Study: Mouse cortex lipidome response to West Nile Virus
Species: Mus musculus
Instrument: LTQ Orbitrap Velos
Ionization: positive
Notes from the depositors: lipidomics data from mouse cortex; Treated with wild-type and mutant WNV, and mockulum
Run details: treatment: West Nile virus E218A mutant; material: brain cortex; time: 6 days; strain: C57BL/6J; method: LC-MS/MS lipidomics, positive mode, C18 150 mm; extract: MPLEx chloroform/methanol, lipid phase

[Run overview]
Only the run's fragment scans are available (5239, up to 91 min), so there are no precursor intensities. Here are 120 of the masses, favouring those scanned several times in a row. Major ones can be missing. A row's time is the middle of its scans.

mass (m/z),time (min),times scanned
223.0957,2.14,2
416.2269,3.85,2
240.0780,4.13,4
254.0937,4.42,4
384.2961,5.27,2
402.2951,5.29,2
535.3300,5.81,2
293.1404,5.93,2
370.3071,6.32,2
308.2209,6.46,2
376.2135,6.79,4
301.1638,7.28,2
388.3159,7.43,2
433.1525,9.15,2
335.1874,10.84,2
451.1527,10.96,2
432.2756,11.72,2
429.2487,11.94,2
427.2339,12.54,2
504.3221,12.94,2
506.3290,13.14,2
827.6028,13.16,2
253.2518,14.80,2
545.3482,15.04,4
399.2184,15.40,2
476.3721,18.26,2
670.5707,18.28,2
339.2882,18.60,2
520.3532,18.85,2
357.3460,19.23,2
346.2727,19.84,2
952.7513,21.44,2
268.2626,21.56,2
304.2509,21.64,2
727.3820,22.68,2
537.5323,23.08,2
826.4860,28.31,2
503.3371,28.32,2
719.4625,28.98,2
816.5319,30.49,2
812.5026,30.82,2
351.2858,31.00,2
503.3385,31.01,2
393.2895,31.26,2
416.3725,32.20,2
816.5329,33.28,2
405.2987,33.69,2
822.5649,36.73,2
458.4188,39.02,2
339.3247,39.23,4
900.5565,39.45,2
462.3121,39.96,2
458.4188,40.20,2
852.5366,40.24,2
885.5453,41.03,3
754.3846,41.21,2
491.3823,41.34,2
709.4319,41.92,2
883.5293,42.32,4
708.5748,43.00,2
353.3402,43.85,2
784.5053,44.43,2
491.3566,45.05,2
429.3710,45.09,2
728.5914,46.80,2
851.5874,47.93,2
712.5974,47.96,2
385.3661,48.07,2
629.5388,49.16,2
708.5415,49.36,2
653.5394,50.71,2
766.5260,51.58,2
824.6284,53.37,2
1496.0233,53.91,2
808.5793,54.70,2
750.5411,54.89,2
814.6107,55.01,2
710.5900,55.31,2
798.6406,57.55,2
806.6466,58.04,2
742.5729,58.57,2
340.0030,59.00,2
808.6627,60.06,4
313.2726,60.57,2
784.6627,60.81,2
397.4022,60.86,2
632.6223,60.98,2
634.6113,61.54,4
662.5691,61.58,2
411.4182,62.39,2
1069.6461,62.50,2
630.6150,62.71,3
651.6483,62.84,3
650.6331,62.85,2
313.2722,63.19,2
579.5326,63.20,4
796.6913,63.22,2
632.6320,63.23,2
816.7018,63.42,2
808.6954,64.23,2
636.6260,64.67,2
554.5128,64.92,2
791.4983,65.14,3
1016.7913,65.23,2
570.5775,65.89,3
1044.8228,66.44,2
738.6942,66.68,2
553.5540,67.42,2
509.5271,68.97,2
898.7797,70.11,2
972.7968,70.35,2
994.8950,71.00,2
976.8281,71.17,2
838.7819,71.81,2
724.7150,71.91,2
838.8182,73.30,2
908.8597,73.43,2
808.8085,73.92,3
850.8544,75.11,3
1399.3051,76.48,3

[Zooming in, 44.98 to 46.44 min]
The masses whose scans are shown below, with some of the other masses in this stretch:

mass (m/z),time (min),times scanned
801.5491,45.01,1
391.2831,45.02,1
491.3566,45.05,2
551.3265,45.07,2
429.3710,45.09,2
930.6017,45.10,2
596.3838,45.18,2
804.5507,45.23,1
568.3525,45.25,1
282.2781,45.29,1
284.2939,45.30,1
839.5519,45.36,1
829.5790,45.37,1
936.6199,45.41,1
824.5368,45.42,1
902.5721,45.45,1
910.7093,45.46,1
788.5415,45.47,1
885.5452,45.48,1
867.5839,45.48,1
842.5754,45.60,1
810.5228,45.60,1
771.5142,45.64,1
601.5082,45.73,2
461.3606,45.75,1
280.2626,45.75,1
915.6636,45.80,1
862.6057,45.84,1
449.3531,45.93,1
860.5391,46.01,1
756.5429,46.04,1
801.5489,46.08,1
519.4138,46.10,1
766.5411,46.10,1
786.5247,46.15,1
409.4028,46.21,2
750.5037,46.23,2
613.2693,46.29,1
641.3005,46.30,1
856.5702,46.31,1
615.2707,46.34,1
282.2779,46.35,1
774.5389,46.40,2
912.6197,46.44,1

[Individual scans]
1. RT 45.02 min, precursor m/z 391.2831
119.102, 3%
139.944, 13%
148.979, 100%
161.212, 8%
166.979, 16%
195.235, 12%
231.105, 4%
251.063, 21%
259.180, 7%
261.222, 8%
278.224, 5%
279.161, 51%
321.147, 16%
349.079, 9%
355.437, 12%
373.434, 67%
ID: Ion formula probably C24H39O4+. This scan alone may not settle the call. Much of the strong signal is not assigned to this ion.

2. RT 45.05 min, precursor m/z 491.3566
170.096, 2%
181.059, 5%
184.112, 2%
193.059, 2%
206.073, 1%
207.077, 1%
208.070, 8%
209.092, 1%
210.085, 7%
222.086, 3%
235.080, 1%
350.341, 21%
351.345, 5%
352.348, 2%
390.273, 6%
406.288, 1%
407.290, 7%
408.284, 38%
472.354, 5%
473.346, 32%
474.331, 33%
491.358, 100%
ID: Precursor loses NH3 to 474.331. Ranked ion formulas (unconfirmed): C25H48N4NaO4+ 0.32. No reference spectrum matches.

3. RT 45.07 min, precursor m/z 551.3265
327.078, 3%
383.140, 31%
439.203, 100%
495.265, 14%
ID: Tentatively bis(2,4-ditert-butylphenyl) phenyl phosphate, CC(C)(C)c1ccc(OP(=O)(Oc2ccccc2)Oc2ccc(C(C)(C)C)cc2C(C)(C)C)c(C(C)(C)C)c1 (C34H47O4P, [M+H]+).
Peak formulas, by exact mass: 495.265 C30H40O4P+ (C4H8 lost); 439.203 C26H32O4P+; 383.140 C22H24O4P+
Candidates for C34H47O4P [M+H]+, with the chance of each: bis(2,4-ditert-butylphenyl) phenyl phosphate, CC(C)(C)c1ccc(OP(=O)(Oc2ccccc2)Oc2ccc(C(C)(C)C)cc2C(C)(C)C)c(C(C)(C)C)c1 0.55; not listed 0.45

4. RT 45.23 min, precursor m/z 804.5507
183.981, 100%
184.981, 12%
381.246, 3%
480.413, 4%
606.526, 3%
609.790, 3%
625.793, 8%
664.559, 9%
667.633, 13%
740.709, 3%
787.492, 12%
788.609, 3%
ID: Ion formula probably C46H79NO8P+. This scan alone may not settle the call.

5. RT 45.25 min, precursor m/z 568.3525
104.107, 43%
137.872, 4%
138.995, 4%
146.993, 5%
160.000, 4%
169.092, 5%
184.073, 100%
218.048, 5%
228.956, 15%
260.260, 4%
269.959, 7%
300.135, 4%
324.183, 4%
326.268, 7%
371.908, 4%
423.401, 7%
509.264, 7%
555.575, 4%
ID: Ion formula probably C34H51NO4P+. This ion alone may not settle the call.
Peak formulas, by exact mass: 300.135 C14H23NO4P+; 184.073 C5H15NO4P+

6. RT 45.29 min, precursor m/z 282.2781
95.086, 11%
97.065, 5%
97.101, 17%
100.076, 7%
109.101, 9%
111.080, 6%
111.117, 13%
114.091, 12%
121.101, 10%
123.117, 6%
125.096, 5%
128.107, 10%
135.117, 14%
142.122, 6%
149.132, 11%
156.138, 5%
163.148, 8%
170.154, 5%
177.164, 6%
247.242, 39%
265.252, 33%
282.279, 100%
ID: Tentatively the lipid FA 18:1 amide (C18H35NO, [M+H]+).
Peak formulas, by exact mass: 282.279 precursor; 265.252 C18H33O+ (NH3 lost); 247.242 C18H31+ (H2O + NH3 lost); 170.154 C10H20NO+; 156.138 C9H18NO+; 149.132 C11H17+; 142.122 C8H16NO+; 135.117 C10H15+; 128.107 C7H14NO+; 125.096 C8H13O+; 123.117 C9H15+; 121.101 C9H13+; 114.091 C6H12NO+; 111.117 C8H15+; 111.080 C7H11O+; 109.101 C8H13+; 100.076 C5H10NO+; 97.101 C7H13+; 97.065 C6H9O+; 95.086 C7H11+

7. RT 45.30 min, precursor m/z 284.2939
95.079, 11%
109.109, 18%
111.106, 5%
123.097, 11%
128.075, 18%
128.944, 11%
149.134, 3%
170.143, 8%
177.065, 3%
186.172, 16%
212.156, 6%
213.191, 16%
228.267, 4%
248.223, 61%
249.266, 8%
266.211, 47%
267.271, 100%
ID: Composition C18H38NO+; not identified further. Much of the strong signal is not assigned to this ion.

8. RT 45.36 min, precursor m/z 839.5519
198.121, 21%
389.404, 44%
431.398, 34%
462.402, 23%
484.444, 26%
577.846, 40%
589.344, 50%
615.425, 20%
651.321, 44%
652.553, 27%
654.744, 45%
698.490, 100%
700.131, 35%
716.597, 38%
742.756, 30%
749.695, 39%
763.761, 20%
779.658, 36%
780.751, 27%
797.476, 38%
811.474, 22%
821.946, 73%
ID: Ion formula probably C45H80N2O10P+.

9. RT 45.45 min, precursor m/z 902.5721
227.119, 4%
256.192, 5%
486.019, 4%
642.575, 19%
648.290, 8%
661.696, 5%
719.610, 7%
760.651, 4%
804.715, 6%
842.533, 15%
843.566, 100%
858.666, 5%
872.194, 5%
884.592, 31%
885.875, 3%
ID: Ion formula probably C47H85NO13P+. This scan alone may not settle the call.

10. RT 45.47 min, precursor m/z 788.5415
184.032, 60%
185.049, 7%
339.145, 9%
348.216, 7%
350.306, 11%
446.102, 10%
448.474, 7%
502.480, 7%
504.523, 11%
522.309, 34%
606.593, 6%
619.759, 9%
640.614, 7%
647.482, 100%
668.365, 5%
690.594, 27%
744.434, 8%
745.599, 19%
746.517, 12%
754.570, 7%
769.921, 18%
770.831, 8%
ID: Ion formula probably C42H79NO10P+. Class: Glycerophospholipids.
Peak formulas, by exact mass: 647.482 C39H68O5P+; 350.306 C22H40NO2+; 348.216 C20H30NO4+; 339.145 C17H23O7+

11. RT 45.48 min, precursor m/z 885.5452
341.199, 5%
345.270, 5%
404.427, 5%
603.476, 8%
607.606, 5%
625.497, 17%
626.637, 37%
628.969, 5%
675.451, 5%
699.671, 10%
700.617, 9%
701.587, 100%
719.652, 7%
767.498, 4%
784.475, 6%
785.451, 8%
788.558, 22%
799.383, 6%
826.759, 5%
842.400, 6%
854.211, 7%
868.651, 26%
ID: Ion formula probably C47H82O13P+. This scan alone may not settle the call.

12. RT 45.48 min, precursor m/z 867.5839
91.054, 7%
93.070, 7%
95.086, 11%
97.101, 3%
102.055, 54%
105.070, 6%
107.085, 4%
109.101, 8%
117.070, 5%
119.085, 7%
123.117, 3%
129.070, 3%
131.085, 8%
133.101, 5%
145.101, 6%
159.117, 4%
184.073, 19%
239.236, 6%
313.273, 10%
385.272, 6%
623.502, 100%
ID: Probably PS 41:6, C47H80NO10P, as [M+NH4]+.
Peak formulas, by exact mass: 313.273 C19H37O3+; 239.236 C16H31O+; 184.073 C5H15NO4P+; 159.117 C12H15+; 145.101 C11H13+; 133.101 C10H13+; 131.085 C10H11+; 119.085 C9H11+; 117.070 C9H9+; 109.101 C8H13+; 105.070 C8H9+; 102.055 C4H8NO2+; 95.086 C7H11+; 93.070 C7H9+; 91.054 C7H7+

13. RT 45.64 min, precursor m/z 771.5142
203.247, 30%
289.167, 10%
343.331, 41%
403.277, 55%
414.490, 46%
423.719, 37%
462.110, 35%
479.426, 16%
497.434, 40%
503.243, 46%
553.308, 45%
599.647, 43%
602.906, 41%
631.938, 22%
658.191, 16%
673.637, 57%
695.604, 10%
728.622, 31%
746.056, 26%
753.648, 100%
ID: Ion formula probably C42H76O10P+. This ion alone may not settle the call. Much of the strong signal is not assigned to this ion.

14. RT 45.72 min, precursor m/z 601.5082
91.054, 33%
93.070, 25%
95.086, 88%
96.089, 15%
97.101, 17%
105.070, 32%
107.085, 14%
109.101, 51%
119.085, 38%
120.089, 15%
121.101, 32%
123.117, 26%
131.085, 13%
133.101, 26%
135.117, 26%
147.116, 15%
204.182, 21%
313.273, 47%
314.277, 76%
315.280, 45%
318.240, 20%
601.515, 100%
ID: Fragments with one fitting formula: 147.116 C11H15+, 135.117 C10H15+, 133.101 C10H13+, 131.085 C10H11+, 123.117 C9H15+, 121.101 C9H13+, 119.085 C9H11+, 109.101 C8H13+, 107.085 C8H11+, 105.070 C8H9+, 97.101 C7H13+, 95.086 C7H11+, 93.070 C7H9+, 91.054 C7H7+. No formula scored well. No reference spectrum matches.

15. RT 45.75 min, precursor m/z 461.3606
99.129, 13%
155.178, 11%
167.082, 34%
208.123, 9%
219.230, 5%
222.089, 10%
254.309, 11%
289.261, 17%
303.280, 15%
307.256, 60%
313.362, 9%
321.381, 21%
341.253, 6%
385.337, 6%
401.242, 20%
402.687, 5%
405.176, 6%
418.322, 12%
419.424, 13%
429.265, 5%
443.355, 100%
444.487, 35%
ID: Ion formula probably C29H49O4+. This scan alone may not settle the call.

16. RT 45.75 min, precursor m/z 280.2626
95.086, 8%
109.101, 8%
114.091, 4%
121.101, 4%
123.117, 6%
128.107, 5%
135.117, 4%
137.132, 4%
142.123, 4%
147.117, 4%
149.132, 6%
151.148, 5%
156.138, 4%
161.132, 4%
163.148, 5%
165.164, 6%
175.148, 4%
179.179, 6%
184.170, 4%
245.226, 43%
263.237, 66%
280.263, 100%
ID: Composition C18H34NO+; not identified further. Class: Fatty Acyls.
Peak formulas, by exact mass: 280.263 precursor; 263.237 C18H31O+ (NH3 lost); 245.226 C18H29+ (H2O + NH3 lost); 184.170 C11H22NO+ (C7H12 lost); 179.179 C13H23+; 165.164 C12H21+; 163.148 C12H19+; 156.138 C9H18NO+; 151.148 C11H19+; 149.132 C11H17+; 147.117 C11H15+; 142.123 C8H16NO+; 137.132 C10H17+; 135.117 C10H15+; 128.107 C7H14NO+; 123.117 C9H15+; 121.101 C9H13+; 114.091 C6H12NO+; 109.101 C8H13+; 95.086 C7H11+

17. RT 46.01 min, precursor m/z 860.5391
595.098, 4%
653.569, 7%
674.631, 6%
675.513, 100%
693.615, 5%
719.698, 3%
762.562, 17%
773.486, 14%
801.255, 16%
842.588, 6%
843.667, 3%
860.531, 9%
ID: Composition C48H79NO10P+; not identified further. Class: Glycerophospholipids. This scan alone may not settle the call.
Peak formulas, by exact mass: 675.513 C41H72O5P+

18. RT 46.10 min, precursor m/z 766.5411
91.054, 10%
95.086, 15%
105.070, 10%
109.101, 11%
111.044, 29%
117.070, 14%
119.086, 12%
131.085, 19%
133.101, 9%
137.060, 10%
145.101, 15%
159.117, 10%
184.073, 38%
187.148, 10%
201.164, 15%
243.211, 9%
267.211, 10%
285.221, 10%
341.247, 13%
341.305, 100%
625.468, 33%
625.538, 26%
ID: Fragments with one fitting formula: 159.117 C12H15+, 145.101 C11H13+, 133.101 C10H13+, 131.085 C10H11+, 119.086 C9H11+, 117.070 C9H9+, 111.044 C6H7O2+, 109.101 C8H13+, 105.070 C8H9+, 95.086 C7H11+, 91.054 C7H7+. No formula scored well. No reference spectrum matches.

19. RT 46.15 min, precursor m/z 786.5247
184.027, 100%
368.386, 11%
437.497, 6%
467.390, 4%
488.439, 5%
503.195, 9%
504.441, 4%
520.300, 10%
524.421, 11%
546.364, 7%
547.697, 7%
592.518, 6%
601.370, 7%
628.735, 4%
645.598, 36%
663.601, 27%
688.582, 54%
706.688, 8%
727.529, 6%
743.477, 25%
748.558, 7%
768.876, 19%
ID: Ion formula probably C42H77NO10P+.

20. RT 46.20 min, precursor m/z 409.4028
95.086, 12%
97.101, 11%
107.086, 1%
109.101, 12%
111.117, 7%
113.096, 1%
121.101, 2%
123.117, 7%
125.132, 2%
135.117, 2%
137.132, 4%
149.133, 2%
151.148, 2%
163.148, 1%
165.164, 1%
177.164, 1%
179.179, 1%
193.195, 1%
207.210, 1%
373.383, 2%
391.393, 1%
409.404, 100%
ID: Ion C27H53O2+, likely [M+H]+ of C27H52O2; structure open.
Peak formulas, by exact mass: 409.404 precursor; 391.393 C27H51O+ (H2O lost); 373.383 C27H49+ (2 H2O lost); 207.210 C15H27+; 193.195 C14H25+; 179.179 C13H23+; 177.164 C13H21+; 165.164 C12H21+; 163.148 C12H19+; 151.148 C11H19+; 149.133 C11H17+; 137.132 C10H17+; 135.117 C10H15+; 125.132 C9H17+; 123.117 C9H15+; 121.101 C9H13+; 113.096 C7H13O+; 111.117 C8H15+; 109.101 C8H13+; 107.086 C8H11+; 97.101 C7H13+; 95.086 C7H11+

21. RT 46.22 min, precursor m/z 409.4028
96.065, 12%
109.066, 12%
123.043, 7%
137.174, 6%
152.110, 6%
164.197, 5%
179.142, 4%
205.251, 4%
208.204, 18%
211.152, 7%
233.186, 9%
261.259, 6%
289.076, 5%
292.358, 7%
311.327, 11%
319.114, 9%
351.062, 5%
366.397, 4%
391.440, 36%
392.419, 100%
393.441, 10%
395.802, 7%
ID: Composition C27H53O2+; not identified further. This scan alone may not settle the call. Much of the strong signal is not assigned to this ion.

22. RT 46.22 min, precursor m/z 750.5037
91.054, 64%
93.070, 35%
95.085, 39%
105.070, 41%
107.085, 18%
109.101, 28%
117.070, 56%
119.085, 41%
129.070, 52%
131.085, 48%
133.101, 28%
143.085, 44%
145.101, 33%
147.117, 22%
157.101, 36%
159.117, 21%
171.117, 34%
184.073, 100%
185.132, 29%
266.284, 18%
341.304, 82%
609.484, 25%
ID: Composition C42H73NO8P+; not identified further. Class: Glycerophospholipids.
Peak formulas, by exact mass: 341.304 C21H41O3+; 266.284 C18H36N+; 185.132 C14H17+; 184.073 C5H15NO4P+; 171.117 C13H15+; 159.117 C12H15+; 157.101 C12H13+; 147.117 C11H15+; 145.101 C11H13+; 143.085 C11H11+; 133.101 C10H13+; 131.085 C10H11+; 129.070 C10H9+; 119.085 C9H11+; 117.070 C9H9+; 109.101 C8H13+; 107.085 C8H11+; 105.070 C8H9+; 95.085 C7H11+; 93.070 C7H9+; 91.054 C7H7+

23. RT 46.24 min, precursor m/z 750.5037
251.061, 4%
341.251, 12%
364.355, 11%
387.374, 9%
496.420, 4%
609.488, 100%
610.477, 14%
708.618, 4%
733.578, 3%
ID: PE 37:6, C42H72NO8P, [M+H]+; phosphatidylethanolamine by its class-specific fragments.
Peak formulas, by exact mass: 609.488 C40H65O4+

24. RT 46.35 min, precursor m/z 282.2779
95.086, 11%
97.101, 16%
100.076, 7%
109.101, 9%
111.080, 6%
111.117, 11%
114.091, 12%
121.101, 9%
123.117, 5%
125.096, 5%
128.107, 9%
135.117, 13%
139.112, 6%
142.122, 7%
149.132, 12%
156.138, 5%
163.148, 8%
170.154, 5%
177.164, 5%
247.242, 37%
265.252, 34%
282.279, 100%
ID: Tentatively the lipid FA 18:1 amide (C18H35NO, [M+H]+).
Peak formulas, by exact mass: 282.279 precursor; 265.252 C18H33O+ (NH3 lost); 247.242 C18H31+ (H2O + NH3 lost); 170.154 C10H20NO+; 156.138 C9H18NO+; 149.132 C11H17+; 142.122 C8H16NO+; 139.112 C9H15O+; 135.117 C10H15+; 128.107 C7H14NO+; 125.096 C8H13O+; 123.117 C9H15+; 121.101 C9H13+; 114.091 C6H12NO+; 111.117 C8H15+; 111.080 C7H11O+; 109.101 C8H13+; 100.076 C5H10NO+; 97.101 C7H13+; 95.086 C7H11+

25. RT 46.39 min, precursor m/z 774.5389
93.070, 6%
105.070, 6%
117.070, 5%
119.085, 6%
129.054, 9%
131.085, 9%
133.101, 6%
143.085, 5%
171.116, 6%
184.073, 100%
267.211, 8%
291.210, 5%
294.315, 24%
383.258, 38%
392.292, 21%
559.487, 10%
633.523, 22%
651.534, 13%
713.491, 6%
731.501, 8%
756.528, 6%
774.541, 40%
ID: Composition C45H77NO7P+; not identified further. Class: Glycerophospholipids.
Peak formulas, by exact mass: 774.541 precursor; 731.501 C43H72O7P+ (C2H5N lost); 713.491 C43H70O6P+ (C2H7NO lost); 651.534 C43H71O4+; 633.523 C43H69O3+; 392.292 C20H43NO4P+; 383.258 C25H35O3+; 294.315 C20H40N+; 291.210 C22H27+; 267.211 C20H27+; 184.073 C5H15NO4P+; 171.116 C13H15+; 143.085 C11H11+; 133.101 C10H13+; 131.085 C10H11+; 129.054 C6H9O3+; 119.085 C9H11+; 117.070 C9H9+; 105.070 C8H9+; 93.070 C7H9+

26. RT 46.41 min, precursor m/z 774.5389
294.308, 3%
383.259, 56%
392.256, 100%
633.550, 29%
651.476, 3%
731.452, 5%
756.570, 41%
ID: Tentatively the lipid PE 40:6 (C45H78NO8P, [M+H-H2O]+).
Peak formulas, by exact mass: 392.256 C19H39NO5P+; 383.259 C25H35O3+

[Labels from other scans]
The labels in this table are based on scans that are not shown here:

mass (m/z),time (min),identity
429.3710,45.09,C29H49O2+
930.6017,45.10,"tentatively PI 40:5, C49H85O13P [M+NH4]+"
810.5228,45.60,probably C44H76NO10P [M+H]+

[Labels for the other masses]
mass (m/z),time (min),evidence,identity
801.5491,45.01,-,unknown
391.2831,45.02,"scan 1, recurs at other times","tentatively C24H39O4+ (the spectrum may be mixed) (perhaps background, or a peak's tail)"
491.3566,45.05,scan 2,unknown
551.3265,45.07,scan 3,"tentatively bis(2,4-ditert-butylphenyl) phenyl phosphate, C34H47O4P [M+H]+, usually a lab contaminant"
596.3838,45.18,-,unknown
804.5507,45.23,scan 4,tentatively C46H79NO8P+
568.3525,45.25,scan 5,tentatively C34H51NO4P+
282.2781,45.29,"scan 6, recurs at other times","tentatively FA 18:1 amide, C18H35NO [M+H]+, usually a lab contaminant (perhaps background, or a peak's tail)"
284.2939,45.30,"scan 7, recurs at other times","probably C18H38NO+ (the spectrum may be mixed) (perhaps background, or a peak's tail)"
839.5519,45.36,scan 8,tentatively C45H80N2O10P+
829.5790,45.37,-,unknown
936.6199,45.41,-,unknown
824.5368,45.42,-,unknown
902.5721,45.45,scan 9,tentatively C47H85NO13P+
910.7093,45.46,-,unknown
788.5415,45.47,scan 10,tentatively C42H79NO10P+
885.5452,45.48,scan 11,tentatively C47H82O13P+
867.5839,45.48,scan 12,"likely PS 41:6, C47H80NO10P [M+NH4]+"
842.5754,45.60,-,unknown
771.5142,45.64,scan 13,tentatively C42H76O10P+ (the spectrum may be mixed)
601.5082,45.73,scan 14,unknown
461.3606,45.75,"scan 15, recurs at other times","tentatively C29H49O4+ (perhaps background, or a peak's tail)"
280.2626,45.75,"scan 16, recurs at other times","C18H34NO+ (perhaps background, or a peak's tail)"
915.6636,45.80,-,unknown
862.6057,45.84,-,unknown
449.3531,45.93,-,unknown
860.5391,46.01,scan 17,probably C48H79NO10P+
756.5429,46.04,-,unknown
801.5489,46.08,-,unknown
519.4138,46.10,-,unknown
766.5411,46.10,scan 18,unknown
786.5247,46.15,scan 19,tentatively C42H77NO10P+
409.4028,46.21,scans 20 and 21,probably C27H52O2 [M+H]+
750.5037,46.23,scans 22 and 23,"PE 37:6, C42H72NO8P [M+H]+"
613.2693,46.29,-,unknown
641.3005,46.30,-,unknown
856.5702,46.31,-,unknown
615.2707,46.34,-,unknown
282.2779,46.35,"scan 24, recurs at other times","tentatively FA 18:1 amide, C18H35NO [M+H]+, usually a lab contaminant (perhaps background, or a peak's tail)"
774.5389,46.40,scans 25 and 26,"tentatively PE 40:6, C45H78NO8P [M+H-H2O]+"
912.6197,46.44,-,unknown